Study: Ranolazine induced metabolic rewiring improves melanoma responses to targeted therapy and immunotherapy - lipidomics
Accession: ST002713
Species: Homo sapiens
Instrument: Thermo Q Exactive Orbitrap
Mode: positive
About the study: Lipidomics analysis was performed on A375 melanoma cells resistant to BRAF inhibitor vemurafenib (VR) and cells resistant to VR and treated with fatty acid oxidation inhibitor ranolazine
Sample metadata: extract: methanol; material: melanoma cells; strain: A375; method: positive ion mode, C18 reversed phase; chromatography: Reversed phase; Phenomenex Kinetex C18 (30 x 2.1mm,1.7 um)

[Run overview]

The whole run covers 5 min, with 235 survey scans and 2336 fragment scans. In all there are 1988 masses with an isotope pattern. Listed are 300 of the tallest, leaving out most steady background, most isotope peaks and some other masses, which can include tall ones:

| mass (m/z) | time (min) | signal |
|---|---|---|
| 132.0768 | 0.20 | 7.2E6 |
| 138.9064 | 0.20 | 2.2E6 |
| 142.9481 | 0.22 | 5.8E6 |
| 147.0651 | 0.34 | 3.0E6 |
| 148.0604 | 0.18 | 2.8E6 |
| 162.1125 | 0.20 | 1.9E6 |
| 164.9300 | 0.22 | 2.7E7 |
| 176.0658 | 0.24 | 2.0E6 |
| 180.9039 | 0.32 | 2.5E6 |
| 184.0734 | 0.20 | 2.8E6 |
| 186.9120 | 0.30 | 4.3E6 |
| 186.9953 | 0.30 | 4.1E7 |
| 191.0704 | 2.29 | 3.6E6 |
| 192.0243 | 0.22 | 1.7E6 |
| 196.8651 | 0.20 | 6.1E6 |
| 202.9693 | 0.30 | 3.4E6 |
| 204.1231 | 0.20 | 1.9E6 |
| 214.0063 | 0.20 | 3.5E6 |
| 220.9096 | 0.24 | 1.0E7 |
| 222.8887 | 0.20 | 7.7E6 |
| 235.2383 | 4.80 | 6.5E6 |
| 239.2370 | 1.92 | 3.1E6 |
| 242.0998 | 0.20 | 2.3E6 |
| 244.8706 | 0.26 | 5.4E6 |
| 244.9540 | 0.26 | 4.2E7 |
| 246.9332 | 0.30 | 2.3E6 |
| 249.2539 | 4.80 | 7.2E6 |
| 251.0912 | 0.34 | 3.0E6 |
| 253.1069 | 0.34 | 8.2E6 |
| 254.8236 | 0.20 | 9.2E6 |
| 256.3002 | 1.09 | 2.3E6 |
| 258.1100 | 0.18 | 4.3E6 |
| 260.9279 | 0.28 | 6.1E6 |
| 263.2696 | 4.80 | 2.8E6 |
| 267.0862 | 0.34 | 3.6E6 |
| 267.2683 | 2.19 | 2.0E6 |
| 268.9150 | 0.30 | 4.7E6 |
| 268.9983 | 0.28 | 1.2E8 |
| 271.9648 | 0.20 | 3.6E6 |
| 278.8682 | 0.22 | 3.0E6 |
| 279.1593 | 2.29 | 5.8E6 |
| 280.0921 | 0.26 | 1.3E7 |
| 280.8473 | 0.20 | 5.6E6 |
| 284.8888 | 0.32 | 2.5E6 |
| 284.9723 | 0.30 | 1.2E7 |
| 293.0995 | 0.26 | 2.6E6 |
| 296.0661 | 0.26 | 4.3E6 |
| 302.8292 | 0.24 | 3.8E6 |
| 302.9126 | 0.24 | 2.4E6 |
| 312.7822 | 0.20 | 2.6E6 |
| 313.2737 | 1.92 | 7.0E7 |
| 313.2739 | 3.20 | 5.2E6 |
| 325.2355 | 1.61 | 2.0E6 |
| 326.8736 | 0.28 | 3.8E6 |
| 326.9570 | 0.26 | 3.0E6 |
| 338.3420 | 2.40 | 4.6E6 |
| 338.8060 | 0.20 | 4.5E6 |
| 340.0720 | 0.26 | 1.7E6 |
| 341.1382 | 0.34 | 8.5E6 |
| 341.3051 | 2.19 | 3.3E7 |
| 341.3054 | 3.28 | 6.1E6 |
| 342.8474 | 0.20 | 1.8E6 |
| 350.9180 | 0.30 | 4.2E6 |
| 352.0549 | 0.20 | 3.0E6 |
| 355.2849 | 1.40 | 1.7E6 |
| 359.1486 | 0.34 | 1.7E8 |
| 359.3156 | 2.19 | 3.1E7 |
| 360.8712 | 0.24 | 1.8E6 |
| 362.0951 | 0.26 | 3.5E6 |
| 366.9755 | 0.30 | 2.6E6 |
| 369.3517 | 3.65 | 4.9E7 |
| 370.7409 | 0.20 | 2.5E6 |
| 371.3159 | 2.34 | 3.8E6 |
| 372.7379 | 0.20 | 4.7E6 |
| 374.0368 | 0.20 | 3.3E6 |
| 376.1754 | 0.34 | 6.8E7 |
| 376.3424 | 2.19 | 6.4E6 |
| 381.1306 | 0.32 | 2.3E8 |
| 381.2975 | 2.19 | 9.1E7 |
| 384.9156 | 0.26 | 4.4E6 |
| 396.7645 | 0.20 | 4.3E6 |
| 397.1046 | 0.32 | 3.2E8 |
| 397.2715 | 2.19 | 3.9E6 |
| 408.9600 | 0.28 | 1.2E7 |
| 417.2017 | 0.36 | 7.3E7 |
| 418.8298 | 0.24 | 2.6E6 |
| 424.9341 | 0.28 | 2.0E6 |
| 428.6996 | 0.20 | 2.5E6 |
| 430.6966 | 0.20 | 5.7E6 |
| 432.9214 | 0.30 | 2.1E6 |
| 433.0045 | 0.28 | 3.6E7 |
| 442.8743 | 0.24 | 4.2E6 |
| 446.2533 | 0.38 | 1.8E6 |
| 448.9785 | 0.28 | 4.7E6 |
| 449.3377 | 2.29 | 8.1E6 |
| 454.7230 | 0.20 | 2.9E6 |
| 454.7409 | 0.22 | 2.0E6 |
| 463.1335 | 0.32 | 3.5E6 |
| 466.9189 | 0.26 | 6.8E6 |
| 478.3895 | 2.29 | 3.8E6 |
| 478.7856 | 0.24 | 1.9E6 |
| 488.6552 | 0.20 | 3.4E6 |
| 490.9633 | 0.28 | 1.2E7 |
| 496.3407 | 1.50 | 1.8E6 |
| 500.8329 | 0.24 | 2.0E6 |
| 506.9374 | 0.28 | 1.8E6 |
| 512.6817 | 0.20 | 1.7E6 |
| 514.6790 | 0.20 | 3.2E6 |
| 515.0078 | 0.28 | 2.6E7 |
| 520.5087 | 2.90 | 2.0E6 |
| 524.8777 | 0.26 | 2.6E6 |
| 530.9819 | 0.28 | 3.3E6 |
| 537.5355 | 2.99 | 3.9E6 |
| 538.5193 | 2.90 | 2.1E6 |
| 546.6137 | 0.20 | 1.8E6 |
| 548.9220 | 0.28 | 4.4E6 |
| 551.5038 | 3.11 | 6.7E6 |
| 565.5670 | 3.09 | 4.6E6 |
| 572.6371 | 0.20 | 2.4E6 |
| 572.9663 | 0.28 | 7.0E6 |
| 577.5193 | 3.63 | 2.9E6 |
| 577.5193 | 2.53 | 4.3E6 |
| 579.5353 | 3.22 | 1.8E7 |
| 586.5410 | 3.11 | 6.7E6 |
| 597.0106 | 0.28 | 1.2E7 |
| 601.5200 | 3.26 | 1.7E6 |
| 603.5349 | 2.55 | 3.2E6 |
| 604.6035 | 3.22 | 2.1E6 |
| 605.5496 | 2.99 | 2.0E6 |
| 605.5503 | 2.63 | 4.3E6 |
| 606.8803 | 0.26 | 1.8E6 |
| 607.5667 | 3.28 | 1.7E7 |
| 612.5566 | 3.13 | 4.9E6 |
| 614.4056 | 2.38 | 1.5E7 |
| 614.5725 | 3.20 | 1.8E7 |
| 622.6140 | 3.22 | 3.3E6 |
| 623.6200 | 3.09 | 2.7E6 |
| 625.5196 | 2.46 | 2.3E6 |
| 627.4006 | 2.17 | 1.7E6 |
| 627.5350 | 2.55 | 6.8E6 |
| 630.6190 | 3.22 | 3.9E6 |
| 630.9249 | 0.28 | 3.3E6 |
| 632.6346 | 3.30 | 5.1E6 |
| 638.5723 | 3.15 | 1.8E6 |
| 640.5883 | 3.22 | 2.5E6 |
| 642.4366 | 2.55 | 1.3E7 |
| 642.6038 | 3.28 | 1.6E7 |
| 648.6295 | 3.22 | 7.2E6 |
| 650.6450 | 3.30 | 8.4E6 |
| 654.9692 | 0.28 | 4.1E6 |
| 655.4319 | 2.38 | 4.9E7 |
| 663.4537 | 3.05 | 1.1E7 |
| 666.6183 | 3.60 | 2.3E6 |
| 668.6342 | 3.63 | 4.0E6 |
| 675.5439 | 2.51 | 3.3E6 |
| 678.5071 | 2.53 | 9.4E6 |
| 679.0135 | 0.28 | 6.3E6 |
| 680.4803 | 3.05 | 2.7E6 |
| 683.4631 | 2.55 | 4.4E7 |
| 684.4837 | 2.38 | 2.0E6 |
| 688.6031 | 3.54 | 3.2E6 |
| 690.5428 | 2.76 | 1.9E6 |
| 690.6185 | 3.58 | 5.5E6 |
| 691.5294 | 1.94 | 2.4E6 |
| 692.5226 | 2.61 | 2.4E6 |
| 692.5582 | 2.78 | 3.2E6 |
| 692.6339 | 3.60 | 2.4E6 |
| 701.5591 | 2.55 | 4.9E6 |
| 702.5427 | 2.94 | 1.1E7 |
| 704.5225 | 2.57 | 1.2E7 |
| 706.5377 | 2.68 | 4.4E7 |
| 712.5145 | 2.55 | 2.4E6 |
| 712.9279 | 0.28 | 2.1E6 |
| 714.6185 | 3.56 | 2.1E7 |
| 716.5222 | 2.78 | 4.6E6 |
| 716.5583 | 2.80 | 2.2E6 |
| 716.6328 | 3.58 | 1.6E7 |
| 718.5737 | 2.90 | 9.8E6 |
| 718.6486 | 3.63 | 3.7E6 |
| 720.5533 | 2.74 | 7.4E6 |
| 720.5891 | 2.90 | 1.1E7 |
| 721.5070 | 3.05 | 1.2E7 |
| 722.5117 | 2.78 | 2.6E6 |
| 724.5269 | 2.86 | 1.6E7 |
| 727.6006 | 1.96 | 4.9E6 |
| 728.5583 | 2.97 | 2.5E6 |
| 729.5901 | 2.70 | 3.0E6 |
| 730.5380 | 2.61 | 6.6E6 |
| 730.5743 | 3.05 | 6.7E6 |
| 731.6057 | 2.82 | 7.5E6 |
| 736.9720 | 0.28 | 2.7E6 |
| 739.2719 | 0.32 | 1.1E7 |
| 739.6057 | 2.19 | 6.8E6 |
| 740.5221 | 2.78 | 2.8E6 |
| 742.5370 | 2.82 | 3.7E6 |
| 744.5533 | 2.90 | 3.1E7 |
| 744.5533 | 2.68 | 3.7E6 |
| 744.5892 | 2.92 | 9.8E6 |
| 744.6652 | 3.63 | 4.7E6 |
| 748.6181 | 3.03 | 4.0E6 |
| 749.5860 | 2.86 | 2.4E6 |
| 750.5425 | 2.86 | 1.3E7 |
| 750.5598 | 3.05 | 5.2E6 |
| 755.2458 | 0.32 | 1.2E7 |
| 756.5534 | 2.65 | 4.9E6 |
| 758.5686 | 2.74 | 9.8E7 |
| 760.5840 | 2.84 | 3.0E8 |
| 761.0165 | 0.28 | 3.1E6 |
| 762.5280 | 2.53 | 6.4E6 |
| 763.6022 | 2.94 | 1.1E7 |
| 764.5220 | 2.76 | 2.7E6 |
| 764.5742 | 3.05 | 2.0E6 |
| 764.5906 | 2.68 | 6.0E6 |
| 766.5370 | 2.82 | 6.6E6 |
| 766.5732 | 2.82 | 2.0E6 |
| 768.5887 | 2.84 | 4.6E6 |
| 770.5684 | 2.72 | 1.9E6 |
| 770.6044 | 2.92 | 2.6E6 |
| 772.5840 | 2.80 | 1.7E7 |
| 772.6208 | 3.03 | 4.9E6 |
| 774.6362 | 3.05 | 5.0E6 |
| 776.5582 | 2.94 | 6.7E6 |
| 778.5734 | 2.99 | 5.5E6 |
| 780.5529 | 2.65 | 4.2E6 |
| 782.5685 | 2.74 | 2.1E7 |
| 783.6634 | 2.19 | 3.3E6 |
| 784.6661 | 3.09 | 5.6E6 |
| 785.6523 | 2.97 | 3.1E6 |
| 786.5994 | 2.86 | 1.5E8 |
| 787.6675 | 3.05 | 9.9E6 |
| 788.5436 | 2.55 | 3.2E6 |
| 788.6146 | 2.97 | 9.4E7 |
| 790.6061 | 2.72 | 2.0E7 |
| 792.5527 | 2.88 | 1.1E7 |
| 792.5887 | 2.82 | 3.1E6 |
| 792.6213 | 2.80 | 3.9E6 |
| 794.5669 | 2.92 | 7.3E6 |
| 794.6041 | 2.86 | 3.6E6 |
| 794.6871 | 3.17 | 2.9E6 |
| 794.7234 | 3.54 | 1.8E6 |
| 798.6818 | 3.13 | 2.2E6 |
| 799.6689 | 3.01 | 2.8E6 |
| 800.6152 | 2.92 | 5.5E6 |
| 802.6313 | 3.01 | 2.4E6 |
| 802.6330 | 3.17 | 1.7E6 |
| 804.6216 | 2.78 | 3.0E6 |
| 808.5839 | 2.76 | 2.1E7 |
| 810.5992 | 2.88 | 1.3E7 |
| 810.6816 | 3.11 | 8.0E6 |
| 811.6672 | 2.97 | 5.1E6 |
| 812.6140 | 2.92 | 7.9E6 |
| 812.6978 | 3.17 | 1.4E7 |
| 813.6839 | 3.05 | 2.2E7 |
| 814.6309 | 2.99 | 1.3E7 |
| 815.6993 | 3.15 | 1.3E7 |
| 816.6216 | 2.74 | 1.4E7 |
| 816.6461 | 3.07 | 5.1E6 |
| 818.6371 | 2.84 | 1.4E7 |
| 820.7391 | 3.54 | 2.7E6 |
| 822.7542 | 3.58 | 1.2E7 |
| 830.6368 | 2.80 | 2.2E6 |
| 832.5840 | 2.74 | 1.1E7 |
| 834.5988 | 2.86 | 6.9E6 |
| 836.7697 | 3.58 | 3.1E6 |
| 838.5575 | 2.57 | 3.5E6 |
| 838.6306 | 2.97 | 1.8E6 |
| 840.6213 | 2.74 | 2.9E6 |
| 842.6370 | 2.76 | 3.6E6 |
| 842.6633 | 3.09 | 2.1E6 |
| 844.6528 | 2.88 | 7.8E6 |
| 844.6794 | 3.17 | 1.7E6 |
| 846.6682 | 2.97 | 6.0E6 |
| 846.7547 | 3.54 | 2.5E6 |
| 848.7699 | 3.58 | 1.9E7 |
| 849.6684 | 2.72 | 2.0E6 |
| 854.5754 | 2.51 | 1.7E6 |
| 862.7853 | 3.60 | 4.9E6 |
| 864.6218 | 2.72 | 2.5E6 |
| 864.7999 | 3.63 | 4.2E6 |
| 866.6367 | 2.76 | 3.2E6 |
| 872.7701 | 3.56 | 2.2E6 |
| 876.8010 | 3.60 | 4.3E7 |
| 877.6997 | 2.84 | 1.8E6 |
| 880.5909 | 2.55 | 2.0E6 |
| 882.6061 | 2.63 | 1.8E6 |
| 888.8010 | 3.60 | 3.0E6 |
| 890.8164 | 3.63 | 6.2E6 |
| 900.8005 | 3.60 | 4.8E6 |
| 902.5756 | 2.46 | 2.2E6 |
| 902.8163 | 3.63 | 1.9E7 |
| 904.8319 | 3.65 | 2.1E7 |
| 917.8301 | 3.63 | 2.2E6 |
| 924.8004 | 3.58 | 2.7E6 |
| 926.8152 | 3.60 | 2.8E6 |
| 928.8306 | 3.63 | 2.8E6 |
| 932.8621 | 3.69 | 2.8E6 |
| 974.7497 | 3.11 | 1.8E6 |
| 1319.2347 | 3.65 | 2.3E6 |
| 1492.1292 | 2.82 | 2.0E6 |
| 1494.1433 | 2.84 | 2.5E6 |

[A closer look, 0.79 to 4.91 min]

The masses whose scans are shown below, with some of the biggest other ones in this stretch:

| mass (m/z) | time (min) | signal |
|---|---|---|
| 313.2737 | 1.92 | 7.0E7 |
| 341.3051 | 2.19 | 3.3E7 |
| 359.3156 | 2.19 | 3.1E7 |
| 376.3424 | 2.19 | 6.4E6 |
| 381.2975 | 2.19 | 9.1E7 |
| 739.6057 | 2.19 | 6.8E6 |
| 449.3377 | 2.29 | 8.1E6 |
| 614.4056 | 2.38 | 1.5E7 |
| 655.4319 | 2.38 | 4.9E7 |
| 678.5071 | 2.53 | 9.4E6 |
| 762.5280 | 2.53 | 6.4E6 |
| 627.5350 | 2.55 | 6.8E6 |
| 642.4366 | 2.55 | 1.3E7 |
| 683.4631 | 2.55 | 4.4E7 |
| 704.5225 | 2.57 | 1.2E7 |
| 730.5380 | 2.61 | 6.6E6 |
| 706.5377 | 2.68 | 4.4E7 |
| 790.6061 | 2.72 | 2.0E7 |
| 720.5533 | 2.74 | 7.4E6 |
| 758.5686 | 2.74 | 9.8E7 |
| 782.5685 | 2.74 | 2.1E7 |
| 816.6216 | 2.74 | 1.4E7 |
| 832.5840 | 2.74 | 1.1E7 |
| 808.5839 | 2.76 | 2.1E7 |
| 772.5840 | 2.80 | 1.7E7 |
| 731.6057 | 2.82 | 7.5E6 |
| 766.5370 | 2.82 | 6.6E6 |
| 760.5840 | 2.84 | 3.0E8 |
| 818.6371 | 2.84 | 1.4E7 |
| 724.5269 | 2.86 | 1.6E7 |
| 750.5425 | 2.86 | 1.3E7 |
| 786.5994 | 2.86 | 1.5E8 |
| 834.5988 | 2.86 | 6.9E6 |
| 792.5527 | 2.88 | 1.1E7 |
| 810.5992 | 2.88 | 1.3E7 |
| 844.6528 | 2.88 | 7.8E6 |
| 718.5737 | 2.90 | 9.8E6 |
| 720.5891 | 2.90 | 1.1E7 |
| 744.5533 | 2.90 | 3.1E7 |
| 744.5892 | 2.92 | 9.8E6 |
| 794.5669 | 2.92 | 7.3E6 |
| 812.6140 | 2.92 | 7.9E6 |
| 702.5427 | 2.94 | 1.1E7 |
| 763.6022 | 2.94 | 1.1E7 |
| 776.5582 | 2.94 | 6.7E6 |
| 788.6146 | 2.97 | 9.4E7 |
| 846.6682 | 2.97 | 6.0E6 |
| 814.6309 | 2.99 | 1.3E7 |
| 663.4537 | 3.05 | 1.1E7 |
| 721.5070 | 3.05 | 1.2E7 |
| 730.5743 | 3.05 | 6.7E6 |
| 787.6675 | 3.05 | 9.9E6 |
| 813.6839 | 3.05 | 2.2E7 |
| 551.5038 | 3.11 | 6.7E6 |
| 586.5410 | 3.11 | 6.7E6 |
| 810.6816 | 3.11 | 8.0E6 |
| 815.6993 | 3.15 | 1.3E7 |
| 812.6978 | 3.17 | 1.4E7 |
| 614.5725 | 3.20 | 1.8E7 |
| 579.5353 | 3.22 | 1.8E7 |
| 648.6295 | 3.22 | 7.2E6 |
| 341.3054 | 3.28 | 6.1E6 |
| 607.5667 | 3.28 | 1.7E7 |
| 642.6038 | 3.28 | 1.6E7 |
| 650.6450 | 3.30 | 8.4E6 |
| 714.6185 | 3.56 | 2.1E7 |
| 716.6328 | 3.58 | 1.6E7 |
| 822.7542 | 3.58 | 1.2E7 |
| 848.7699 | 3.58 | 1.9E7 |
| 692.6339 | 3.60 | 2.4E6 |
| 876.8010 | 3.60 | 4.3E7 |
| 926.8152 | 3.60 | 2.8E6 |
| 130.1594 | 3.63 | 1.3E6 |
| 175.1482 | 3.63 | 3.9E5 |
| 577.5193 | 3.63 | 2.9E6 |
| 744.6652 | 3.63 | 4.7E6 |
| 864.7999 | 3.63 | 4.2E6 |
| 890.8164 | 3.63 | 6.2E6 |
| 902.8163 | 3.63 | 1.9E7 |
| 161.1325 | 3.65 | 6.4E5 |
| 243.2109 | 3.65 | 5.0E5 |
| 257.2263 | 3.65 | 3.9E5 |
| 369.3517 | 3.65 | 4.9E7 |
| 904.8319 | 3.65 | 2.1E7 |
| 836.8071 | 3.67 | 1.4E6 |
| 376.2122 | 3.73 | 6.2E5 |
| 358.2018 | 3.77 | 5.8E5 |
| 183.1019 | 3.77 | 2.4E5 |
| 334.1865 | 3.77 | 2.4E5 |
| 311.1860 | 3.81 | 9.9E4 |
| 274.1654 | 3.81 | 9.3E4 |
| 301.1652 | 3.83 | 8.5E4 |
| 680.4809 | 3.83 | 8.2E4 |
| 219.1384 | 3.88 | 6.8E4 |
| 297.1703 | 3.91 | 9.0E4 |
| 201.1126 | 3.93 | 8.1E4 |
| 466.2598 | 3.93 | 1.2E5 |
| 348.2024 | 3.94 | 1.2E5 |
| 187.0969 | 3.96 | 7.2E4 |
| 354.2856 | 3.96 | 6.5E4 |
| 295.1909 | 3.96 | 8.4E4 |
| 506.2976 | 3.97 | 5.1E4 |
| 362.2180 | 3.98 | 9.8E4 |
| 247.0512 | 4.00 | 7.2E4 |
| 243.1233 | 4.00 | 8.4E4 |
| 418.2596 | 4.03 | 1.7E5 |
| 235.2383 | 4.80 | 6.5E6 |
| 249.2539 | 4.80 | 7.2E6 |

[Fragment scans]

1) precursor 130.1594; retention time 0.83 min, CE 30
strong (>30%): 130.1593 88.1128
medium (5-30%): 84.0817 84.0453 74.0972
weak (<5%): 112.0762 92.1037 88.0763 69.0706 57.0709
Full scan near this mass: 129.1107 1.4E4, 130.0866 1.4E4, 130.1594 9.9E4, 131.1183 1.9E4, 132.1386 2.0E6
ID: Ion formula C8H20N+; adduct and structure open.
Assigned peaks:
74.0972: C4H12N+ (C4H8 lost)
88.1128: C5H14N+ (C3H6 lost)
130.1593: C8H20N+ (precursor)

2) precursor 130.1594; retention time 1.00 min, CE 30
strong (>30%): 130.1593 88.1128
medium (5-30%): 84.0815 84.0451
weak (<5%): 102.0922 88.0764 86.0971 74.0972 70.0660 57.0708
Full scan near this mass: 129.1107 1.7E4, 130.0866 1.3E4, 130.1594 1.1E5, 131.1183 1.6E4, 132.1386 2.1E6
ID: Ion formula C8H20N+; adduct and structure open. Likely class: Organonitrogen compounds.
Assigned peaks:
57.0708: C4H9+ (C4H11N lost)
74.0972: C4H12N+ (C4H8 lost)
86.0971: C5H12N+ (C3H8 lost)
88.1128: C5H14N+ (C3H6 lost)
130.1593: C8H20N+ (precursor)

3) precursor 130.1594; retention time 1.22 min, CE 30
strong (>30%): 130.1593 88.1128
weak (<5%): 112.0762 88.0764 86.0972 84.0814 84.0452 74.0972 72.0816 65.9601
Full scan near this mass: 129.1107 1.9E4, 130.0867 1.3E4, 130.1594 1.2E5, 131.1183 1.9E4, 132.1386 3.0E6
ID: Ion formula C8H20N+; adduct and structure open.
Assigned peaks:
74.0972: C4H12N+ (C4H8 lost)
86.0972: C5H12N+ (C3H8 lost)
88.1128: C5H14N+ (C3H6 lost)
130.1593: C8H20N+ (precursor)

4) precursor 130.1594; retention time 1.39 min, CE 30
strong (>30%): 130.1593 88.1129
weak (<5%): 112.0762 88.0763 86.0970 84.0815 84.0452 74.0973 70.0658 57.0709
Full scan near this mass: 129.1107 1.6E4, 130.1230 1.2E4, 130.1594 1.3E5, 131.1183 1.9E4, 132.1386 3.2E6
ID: Ion formula C8H20N+; adduct and structure open. Likely class: Organonitrogen compounds.
Assigned peaks:
57.0709: C4H9+ (C4H11N lost)
74.0973: C4H12N+ (C4H8 lost)
86.0970: C5H12N+ (C3H8 lost)
88.1129: C5H14N+ (C3H6 lost)
130.1593: C8H20N+ (precursor)

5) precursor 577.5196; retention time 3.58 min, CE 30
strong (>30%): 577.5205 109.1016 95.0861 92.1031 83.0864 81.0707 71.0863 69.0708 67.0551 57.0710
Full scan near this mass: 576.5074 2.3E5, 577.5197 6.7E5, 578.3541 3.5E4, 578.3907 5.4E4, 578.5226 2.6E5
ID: Tentative composition C37H69O4+.
Assigned peaks:
57.0710: C4H9+
67.0551: C5H7+
69.0708: C5H9+
71.0863: C5H11+
81.0707: C6H9+
83.0864: C6H11+
95.0861: C7H11+
109.1016: C8H13+
577.5205: C37H69O4+ (precursor)

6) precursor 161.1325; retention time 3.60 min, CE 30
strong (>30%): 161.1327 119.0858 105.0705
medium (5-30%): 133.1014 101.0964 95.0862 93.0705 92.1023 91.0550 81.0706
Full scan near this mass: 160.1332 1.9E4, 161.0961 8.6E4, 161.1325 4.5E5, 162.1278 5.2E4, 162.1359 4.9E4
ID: Ion formula C12H17+; adduct and structure open.
Assigned peaks:
81.0706: C6H9+ (C6H8 lost)
91.0550: C7H7+ (C5H10 lost)
93.0705: C7H9+ (C5H8 lost)
95.0862: C7H11+ (C5H6 lost)
105.0705: C8H9+ (C4H8 lost)
119.0858: C9H11+ (C3H6 lost)
133.1014: C10H13+ (C2H4 lost)
161.1327: C12H17+ (precursor)

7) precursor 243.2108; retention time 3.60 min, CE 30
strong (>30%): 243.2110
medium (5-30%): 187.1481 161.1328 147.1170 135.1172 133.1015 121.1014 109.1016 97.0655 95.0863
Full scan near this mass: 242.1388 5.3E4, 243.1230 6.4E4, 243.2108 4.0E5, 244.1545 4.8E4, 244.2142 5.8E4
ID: Ion formula C18H27+; adduct and structure open.
Assigned peaks:
95.0863: C7H11+ (C11H16 lost)
109.1016: C8H13+ (C10H14 lost)
121.1014: C9H13+ (C9H14 lost)
133.1015: C10H13+ (C8H14 lost)
135.1172: C10H15+ (C8H12 lost)
147.1170: C11H15+ (C7H12 lost)
161.1328: C12H17+ (C6H10 lost)
243.2110: C18H27+ (precursor)

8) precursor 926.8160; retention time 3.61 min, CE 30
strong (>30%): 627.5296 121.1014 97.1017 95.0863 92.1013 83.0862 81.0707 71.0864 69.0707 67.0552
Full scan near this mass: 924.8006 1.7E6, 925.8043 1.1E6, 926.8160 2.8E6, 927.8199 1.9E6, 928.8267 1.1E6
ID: Tentative composition C59H108NO6+.
Assigned peaks:
67.0552: C5H7+
69.0707: C5H9+
71.0864: C5H11+
81.0707: C6H9+
83.0862: C6H11+
95.0863: C7H11+
97.1017: C7H13+
121.1014: C9H13+

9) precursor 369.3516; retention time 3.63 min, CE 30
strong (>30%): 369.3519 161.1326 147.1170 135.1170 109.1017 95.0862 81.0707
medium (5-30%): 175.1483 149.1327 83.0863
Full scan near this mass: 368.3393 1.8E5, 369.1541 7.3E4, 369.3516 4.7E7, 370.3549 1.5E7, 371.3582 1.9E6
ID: Ion formula C27H45+; adduct and structure open. Likely class: Steroids and steroid derivatives. May be an in-source fragment.
Assigned peaks:
81.0707: C6H9+
83.0863: C6H11+
95.0862: C7H11+
109.1017: C8H13+
135.1170: C10H15+
147.1170: C11H15+
149.1327: C11H17+
161.1326: C12H17+
175.1483: C13H19+ (C14H26 lost)
369.3519: C27H45+ (precursor)

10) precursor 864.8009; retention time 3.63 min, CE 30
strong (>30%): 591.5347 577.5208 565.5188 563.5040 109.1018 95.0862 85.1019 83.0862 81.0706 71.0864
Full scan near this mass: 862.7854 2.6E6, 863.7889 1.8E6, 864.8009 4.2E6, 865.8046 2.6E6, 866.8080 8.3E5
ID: [M+NH4]+ of TG 51:1, C54H102O6 (rule-based lipid annotation).
Assigned peaks:
71.0864: C5H11+
81.0706: C6H9+
83.0862: C6H11+
85.1019: C6H13+
95.0862: C7H11+
109.1018: C8H13+
577.5208: C37H69O4+

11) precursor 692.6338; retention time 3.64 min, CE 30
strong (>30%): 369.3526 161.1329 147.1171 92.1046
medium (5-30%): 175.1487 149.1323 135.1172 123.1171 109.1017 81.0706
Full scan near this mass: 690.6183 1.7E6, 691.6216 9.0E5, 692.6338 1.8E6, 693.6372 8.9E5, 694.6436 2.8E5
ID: Ion formula C47H82NO2+; adduct and structure open. Likely class: Steroids and steroid derivatives.
Assigned peaks:
81.0706: C6H9+
109.1017: C8H13+
123.1171: C9H15+
135.1172: C10H15+
147.1171: C11H15+
149.1323: C11H17+
161.1329: C12H17+
175.1487: C13H19+
369.3526: C27H45+

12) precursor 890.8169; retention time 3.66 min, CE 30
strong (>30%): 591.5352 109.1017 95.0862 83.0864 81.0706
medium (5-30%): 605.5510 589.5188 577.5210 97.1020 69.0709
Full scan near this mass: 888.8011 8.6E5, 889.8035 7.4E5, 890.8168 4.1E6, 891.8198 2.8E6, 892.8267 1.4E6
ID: Level 3: TG 53:2 | C56H104O6 | [M+NH4]+. Only the total of carbons and double bonds is known.
Assigned peaks:
69.0709: C5H9+
81.0706: C6H9+
83.0864: C6H11+
95.0862: C7H11+
97.1020: C7H13+
109.1017: C8H13+
577.5210: C37H69O4+

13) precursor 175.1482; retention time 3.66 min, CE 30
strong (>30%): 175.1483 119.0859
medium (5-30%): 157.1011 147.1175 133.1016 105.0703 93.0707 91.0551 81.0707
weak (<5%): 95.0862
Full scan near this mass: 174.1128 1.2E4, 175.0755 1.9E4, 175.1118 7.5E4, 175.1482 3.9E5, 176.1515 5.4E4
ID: Comes out with scan 9, which has this ion among its fragments, so it may be a piece broken off in the ion source. From this scan alone: Ion formula C13H19+; adduct and structure open.
Assigned peaks:
81.0707: C6H9+ (C7H10 lost)
91.0551: C7H7+ (C6H12 lost)
93.0707: C7H9+ (C6H10 lost)
95.0862: C7H11+ (C6H8 lost)
105.0703: C8H9+ (C5H10 lost)
119.0859: C9H11+ (C4H8 lost)
133.1016: C10H13+ (C3H6 lost)
147.1175: C11H15+ (C2H4 lost)
175.1483: C13H19+ (precursor)

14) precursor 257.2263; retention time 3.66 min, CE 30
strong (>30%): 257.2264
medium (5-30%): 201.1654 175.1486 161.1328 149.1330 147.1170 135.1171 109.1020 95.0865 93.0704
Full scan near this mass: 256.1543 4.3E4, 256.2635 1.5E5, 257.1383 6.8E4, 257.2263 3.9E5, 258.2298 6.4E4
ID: Ion formula C19H29+; adduct and structure open.
Assigned peaks:
93.0704: C7H9+ (C12H20 lost)
95.0865: C7H11+ (C12H18 lost)
109.1020: C8H13+ (C11H16 lost)
135.1171: C10H15+ (C9H14 lost)
147.1170: C11H15+ (C8H14 lost)
149.1330: C11H17+ (C8H12 lost)
161.1328: C12H17+ (C7H12 lost)
175.1486: C13H19+ (C6H10 lost)
201.1654: C15H21+ (C4H8 lost)
257.2264: C19H29+ (precursor)

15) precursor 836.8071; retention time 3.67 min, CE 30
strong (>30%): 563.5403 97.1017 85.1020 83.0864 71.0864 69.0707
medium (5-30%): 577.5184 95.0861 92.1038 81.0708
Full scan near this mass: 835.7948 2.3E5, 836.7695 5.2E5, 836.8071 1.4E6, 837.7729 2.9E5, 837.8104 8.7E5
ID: C53H106NO5+; most likely C53H102O5 as [M+NH4]+. No structure assigned.
Assigned peaks:
69.0707: C5H9+
71.0864: C5H11+
81.0708: C6H9+
83.0864: C6H11+
85.1020: C6H13+
95.0861: C7H11+
97.1017: C7H13+

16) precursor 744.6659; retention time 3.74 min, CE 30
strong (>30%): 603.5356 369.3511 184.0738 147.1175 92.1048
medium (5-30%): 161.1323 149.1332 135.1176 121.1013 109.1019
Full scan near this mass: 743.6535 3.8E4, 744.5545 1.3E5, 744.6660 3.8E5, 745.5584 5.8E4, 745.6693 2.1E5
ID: Formula only (level 4): ion C51H86NO2+; adduct uncertain.
Assigned peaks:
109.1019: C8H13+
121.1013: C9H13+
135.1176: C10H15+
147.1175: C11H15+
149.1332: C11H17+

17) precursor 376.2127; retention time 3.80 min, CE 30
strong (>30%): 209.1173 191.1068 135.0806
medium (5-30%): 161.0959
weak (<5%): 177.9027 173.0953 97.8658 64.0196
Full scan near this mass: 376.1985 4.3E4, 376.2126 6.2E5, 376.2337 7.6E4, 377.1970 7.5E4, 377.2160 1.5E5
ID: Ion formula C21H30NO5+; adduct and structure open. This ion alone may not settle the call.
Assigned peaks:
135.0806: C9H11O+
191.1068: C12H15O2+ (C9H15NO3 lost)

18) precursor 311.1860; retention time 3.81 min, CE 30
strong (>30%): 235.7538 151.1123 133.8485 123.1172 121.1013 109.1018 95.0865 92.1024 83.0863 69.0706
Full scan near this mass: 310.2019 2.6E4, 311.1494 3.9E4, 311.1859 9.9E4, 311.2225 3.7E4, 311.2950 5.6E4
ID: Tentative composition C17H27O5+. This spectrum alone may not be enough to confirm it. The spectrum may be mixed.
Assigned peaks:
69.0706: C5H9+
83.0863: C6H11+
95.0865: C7H11+
109.1018: C8H13+
121.1013: C9H13+ (C8H14O5 lost)
123.1172: C9H15+ (C8H12O5 lost)
151.1123: C10H15O+ (C7H12O4 lost)

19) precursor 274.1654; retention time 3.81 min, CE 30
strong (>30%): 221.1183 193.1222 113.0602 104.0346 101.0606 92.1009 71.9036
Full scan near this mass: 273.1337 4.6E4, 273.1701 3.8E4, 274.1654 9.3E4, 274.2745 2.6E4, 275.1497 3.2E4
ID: Tentative composition C13H24NO5+. This scan alone may not settle the call.
Assigned peaks:
101.0606: C5H9O2+ (C8H15NO3 lost)
104.0346: C3H6NO3+ (C10H18O2 lost)
113.0602: C6H9O2+ (C7H15NO3 lost)
221.1183: C13H17O3+ (2 H2O + NH3 lost)

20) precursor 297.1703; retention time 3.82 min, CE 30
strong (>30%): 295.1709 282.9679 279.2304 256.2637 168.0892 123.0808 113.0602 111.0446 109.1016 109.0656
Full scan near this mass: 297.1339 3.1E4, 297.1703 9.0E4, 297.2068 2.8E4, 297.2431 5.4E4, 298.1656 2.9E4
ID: Tentative composition C16H25O5+. This ion alone may not settle the call. Some main peaks are unassigned, so the spectrum may be mixed. The spectrum may be mixed.

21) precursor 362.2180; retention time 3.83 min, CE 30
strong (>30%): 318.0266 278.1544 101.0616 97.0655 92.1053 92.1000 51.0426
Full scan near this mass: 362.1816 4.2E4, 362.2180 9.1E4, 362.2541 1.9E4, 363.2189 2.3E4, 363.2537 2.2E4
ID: Tentative composition C17H32NO7+. This scan alone may not settle the call. Some main peaks are unassigned, so the spectrum may be mixed.

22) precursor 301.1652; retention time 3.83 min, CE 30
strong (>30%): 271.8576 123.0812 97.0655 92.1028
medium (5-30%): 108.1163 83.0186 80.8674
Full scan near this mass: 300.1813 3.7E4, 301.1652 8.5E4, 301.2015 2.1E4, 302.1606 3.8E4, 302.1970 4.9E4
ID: Tentative composition C15H25O6+. This ion alone may not settle the call. Some main peaks are unassigned, so the spectrum may be mixed.

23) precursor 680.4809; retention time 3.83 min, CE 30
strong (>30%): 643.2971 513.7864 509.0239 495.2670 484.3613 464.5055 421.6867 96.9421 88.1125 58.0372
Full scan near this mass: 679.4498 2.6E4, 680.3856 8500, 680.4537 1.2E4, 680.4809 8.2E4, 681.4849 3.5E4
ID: Ion formula C42H67NO4P+; adduct and structure open. This ion alone may not settle the call. Some main peaks are unassigned, so the spectrum may be mixed.

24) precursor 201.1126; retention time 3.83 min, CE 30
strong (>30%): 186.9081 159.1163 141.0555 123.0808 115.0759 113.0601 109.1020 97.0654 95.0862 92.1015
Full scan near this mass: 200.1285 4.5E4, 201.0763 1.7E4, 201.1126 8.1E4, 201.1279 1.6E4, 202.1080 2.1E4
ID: Tentative composition C10H17O4+.
Assigned peaks:
95.0862: C7H11+ (C3H6O4 lost)
97.0654: C6H9O+ (C4H8O3 lost)
109.1020: C8H13+ (C2H4O4 lost)
113.0601: C6H9O2+ (C4H8O2 lost)
115.0759: C6H11O2+ (C4H6O2 lost)
123.0808: C8H11O+ (C2H6O3 lost)
141.0555: C7H9O3+ (C3H8O lost)

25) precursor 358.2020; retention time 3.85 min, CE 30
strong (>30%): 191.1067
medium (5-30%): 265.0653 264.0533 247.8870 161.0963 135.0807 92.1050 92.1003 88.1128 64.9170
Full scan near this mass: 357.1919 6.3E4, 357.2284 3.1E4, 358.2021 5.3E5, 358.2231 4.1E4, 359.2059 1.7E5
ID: Ion formula C21H28NO4+; adduct and structure open. This scan alone may not settle the call.

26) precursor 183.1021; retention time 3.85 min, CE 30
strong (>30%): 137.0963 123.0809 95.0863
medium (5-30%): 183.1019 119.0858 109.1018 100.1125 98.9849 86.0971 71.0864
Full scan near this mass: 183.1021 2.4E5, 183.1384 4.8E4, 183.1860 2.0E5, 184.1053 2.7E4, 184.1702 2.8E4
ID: Neutral losses: CH2O2 to 137.0963, C2H4O2 to 123.0809. Low-mass fragments fit 123.0809 C8H11O+, 119.0858 C9H11+, 109.1018 C8H13+, 95.0863 C7H11+, 71.0864 C5H11+. No confident formula. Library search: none. The spectrum may be mixed.

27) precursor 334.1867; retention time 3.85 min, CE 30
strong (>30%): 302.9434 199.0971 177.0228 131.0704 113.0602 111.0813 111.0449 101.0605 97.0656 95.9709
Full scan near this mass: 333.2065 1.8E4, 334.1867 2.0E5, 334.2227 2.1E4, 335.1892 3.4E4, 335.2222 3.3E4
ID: C15H28NO7+; most likely C15H24O7 as [M+NH4]+. No structure assigned. This scan alone may not settle the call.
Assigned peaks:
97.0656: C6H9O+
101.0605: C5H9O2+
111.0449: C6H7O2+
111.0813: C7H11O+
113.0602: C6H9O2+
131.0704: C6H11O3+
199.0971: C10H15O4+ (C5H13NO3 lost)

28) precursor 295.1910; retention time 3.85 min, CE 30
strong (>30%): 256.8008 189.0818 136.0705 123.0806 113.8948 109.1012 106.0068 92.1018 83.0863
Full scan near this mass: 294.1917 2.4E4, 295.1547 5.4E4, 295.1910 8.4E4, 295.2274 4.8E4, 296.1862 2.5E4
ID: Tentative composition C17H27O4+. Some main peaks are unassigned, so the spectrum may be mixed. The spectrum may be mixed.

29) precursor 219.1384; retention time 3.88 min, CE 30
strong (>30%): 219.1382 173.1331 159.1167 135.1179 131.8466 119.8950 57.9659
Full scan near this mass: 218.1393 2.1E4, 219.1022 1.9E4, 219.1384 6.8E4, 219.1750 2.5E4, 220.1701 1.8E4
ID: Tentative composition C14H19O2+. The spectrum may be mixed.

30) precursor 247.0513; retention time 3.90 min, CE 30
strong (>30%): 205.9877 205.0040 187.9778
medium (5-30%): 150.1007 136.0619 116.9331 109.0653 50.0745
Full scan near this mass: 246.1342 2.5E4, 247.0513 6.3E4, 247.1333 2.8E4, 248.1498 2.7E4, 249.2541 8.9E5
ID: Reads as inorganic or metal-containing ion. This scan alone may not settle the call. The spectrum may be mixed.

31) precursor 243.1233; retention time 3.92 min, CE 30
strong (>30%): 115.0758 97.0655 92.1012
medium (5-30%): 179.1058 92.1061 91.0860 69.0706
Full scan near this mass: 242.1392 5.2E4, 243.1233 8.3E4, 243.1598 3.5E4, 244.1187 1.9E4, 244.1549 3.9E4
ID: Neutral losses: C6H10O4 to 97.0655. Low-mass fragments fit 115.0758 C6H11O2+, 97.0655 C6H9O+, 69.0706 C5H9+. No confident formula. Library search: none. The spectrum may be mixed.

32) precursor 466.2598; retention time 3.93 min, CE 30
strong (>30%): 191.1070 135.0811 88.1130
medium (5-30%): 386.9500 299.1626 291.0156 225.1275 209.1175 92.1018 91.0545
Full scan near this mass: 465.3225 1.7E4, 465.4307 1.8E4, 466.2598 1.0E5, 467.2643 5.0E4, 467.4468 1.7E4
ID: Tentative composition C28H36NO5+. This scan alone may not settle the call.
Assigned peaks:
91.0545: C7H7+
135.0811: C9H11O+
191.1070: C12H15O2+
209.1175: C12H17O3+

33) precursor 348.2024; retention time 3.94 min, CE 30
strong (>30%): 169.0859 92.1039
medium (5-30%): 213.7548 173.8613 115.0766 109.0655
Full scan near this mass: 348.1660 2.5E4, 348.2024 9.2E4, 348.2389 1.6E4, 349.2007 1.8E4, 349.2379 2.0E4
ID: Tentative composition C16H30NO7+. This spectrum alone may not be enough to confirm it. Some main peaks are unassigned, so the spectrum may be mixed.

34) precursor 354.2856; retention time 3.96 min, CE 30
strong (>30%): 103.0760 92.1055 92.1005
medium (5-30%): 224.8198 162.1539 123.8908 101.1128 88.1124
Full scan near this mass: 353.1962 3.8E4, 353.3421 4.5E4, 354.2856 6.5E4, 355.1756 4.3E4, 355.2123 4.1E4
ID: Ion formula C17H40NO6+; adduct and structure open. This scan alone may not settle the call. Some main peaks are unassigned, so the spectrum may be mixed. The spectrum may be mixed.

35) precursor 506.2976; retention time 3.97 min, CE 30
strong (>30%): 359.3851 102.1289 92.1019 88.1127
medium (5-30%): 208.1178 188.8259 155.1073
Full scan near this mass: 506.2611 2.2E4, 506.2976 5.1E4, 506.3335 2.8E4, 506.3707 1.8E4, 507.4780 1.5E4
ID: Low-mass fragments fit 155.1073 C9H15O2+, 102.1289 C6H16N+, 88.1127 C5H14N+. No confident formula. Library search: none. The spectrum may be mixed.

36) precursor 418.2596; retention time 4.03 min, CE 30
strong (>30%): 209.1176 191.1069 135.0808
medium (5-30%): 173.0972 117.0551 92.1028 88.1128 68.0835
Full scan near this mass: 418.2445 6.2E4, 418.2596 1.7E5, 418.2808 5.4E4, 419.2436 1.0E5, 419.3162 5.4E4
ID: Ion formula C24H36NO5+; adduct and structure open.
Assigned peaks:
117.0551: C5H9O3+
135.0808: C9H11O+
173.0972: C12H13O+
191.1069: C12H15O2+
209.1176: C12H17O3+

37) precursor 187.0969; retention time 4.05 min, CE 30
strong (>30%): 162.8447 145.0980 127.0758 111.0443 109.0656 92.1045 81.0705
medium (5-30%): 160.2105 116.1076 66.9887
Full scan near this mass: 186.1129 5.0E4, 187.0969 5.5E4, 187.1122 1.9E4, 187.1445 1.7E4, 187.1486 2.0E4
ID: Tentative composition C9H15O4+. The spectrum may be mixed.

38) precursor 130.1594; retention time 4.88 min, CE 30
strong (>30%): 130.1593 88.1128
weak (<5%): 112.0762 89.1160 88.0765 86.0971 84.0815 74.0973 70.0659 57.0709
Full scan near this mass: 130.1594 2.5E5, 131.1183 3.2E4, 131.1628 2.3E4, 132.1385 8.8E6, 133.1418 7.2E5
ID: Ion formula C8H20N+; adduct and structure open. Likely class: Organonitrogen compounds.
Assigned peaks:
57.0709: C4H9+ (C4H11N lost)
74.0973: C4H12N+ (C4H8 lost)
86.0971: C5H12N+ (C3H8 lost)
88.1128: C5H14N+ (C3H6 lost)
130.1593: C8H20N+ (precursor)

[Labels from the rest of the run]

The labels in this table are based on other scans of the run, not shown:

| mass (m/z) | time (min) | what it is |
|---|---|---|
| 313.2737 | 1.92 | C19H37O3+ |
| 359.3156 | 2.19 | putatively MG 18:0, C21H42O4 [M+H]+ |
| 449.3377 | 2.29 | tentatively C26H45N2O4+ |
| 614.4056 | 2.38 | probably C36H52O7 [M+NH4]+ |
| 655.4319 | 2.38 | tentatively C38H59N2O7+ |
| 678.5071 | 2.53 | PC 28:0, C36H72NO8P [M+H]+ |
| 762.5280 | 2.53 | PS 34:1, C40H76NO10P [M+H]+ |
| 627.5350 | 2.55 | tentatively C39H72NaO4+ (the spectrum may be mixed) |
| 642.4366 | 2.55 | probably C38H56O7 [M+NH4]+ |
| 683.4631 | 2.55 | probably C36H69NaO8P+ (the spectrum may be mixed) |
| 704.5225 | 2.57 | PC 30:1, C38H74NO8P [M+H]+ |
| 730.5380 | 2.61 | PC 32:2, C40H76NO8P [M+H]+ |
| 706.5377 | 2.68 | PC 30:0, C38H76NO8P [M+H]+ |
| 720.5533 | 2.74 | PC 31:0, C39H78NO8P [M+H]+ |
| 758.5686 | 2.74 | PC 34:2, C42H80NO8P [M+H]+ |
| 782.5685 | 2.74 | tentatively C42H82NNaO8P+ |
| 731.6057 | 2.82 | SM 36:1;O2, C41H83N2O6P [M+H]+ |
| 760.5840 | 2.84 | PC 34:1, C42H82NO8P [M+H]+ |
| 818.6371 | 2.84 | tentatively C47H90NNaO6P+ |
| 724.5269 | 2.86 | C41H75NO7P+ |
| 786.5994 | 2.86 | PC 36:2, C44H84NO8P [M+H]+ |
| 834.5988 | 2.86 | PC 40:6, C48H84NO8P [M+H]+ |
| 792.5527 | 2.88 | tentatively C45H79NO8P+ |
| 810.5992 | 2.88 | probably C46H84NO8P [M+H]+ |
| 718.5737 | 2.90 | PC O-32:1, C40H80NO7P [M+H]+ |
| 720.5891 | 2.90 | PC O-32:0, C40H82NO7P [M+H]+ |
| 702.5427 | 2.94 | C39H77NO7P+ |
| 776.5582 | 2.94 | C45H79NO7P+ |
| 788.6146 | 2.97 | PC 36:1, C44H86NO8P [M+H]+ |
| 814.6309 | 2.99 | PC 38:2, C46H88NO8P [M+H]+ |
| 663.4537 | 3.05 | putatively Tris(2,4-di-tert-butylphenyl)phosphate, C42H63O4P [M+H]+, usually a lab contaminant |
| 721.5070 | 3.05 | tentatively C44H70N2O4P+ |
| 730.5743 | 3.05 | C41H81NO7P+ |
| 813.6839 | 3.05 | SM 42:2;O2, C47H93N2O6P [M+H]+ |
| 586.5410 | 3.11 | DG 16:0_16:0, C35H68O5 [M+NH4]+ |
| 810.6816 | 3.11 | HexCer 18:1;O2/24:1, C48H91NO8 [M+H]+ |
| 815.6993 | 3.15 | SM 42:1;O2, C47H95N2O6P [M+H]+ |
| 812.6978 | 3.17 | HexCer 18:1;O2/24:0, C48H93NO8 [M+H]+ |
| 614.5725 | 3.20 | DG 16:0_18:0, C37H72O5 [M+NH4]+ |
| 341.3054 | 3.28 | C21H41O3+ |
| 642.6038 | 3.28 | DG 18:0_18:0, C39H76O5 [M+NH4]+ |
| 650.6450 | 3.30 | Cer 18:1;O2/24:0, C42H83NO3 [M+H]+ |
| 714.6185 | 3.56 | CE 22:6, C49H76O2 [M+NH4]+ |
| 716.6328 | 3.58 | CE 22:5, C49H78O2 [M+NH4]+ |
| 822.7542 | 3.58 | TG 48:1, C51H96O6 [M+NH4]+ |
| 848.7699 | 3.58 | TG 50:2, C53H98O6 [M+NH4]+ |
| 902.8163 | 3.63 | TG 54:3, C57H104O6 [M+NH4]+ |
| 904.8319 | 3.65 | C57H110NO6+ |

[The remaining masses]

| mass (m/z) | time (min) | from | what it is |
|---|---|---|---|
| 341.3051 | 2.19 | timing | probably [M+H-H2O]+ of the molecule that gives 359.3156 (putatively MG 18:0) |
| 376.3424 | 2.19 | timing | probably [M+NH4]+ of the molecule that gives 359.3156 (putatively MG 18:0) |
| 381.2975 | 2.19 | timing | probably [M+Na]+ of the molecule that gives 359.3156 (putatively MG 18:0) |
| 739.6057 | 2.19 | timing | probably [2M+Na]+ of the molecule that gives 359.3156 (putatively MG 18:0) |
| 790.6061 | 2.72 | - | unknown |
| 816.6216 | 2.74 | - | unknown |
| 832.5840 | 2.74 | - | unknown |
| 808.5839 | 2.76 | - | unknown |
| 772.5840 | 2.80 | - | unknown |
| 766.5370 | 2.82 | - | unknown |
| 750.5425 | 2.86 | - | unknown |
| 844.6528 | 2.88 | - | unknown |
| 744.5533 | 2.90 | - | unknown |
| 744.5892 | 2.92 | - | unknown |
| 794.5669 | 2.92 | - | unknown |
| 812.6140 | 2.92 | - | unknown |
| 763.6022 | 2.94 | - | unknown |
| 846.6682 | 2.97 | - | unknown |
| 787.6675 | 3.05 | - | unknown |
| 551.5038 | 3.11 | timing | probably [M+H-H2O]+ of the molecule that gives 586.5410 (DG 16:0_16:0) |
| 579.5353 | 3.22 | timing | probably [M+H-H2O]+ of the molecule that gives 614.5725 (DG 16:0_18:0) |
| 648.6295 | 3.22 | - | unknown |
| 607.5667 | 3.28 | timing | probably [M+H-H2O]+ of the molecule that gives 642.6038 (DG 18:0_18:0) |
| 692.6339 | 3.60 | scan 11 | C47H82NO2+ |
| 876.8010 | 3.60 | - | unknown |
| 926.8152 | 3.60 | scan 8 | tentatively C59H108NO6+ |
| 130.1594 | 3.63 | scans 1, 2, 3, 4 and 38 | C8H20N+ |
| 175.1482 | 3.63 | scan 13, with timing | C13H19+, probably an in-source fragment of the molecule that gives 369.3517 (C27H45+) |
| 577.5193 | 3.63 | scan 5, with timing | C37H69O4+, probably an in-source fragment of the molecule that gives 890.8164 (TG 53:2) |
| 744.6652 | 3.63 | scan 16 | C51H86NO2+ |
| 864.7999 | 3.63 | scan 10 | TG 51:1, C54H102O6 [M+NH4]+ |
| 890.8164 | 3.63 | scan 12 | TG 53:2, C56H104O6 [M+NH4]+ |
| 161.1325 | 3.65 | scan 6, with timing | C12H17+, probably an in-source fragment of the molecule that gives 369.3517 (C27H45+) |
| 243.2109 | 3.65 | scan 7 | C18H27+ |
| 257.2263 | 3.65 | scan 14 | C19H29+ |
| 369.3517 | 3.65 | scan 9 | C27H45+ |
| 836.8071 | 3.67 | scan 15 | probably C53H102O5 [M+NH4]+ |
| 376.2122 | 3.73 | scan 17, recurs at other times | probably C21H30NO5+ (perhaps background, or a peak's tail) |
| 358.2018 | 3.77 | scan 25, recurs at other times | probably C21H28NO4+ (perhaps background, or a peak's tail) |
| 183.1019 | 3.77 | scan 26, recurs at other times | unknown (perhaps background, or a peak's tail) |
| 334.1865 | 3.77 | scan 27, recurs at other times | probably C15H24O7 [M+NH4]+ (perhaps background, or a peak's tail) |
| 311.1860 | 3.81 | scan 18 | tentatively C17H27O5+ (the spectrum may be mixed) |
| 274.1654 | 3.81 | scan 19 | tentatively C13H24NO5+ |
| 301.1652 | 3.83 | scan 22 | tentatively C15H25O6+ (the spectrum may be mixed) |
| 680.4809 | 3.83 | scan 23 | probably C42H67NO4P+ (the spectrum may be mixed) |
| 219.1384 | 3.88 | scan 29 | tentatively C14H19O2+ (the spectrum may be mixed) |
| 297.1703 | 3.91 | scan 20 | tentatively C16H25O5+ (the spectrum may be mixed) |
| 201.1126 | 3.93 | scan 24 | tentatively C10H17O4+ |
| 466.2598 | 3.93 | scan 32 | tentatively C28H36NO5+ |
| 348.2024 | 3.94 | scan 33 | tentatively C16H30NO7+ (the spectrum may be mixed) |
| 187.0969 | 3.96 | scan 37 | tentatively C9H15O4+ (the spectrum may be mixed) |
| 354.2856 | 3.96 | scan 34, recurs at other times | probably C17H40NO6+ (the spectrum may be mixed) (perhaps background, or a peak's tail) |
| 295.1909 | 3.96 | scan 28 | tentatively C17H27O4+ (the spectrum may be mixed) |
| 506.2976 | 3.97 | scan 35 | unknown |
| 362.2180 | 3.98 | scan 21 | tentatively C17H32NO7+ (the spectrum may be mixed) |
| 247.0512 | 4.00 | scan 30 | probably an inorganic or metal-containing ion |
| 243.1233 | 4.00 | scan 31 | unknown |
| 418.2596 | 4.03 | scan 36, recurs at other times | C24H36NO5+ (perhaps background, or a peak's tail) |
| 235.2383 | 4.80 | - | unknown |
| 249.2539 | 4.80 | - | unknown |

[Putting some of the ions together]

- At 2.19 min, 5 masses probably come from one molecule, putatively MG 18:0 (C21H42O4): 359.3156 [M+H]+, 381.2975 [M+Na]+, 376.3424 [M+NH4]+, 341.3051 [M+H-H2O]+ and 739.6057 [2M+Na]+.
- At 3.11 min, 2 masses probably come from one molecule, DG 16:0_16:0 (C35H68O5): 586.5410 [M+NH4]+ and 551.5038 [M+H-H2O]+.
- At 3.20 min, 2 masses probably come from one molecule, DG 16:0_18:0 (C37H72O5): 614.5725 [M+NH4]+ and 579.5353 [M+H-H2O]+.
- At 3.28 min, 2 masses probably come from one molecule, DG 18:0_18:0 (C39H76O5): 642.6038 [M+NH4]+ and 607.5667 [M+H-H2O]+.
- At 3.63 min, 2 masses probably come from one molecule, TG 53:2 (C56H104O6): 890.8164 [M+NH4]+ and 577.5193 fragment.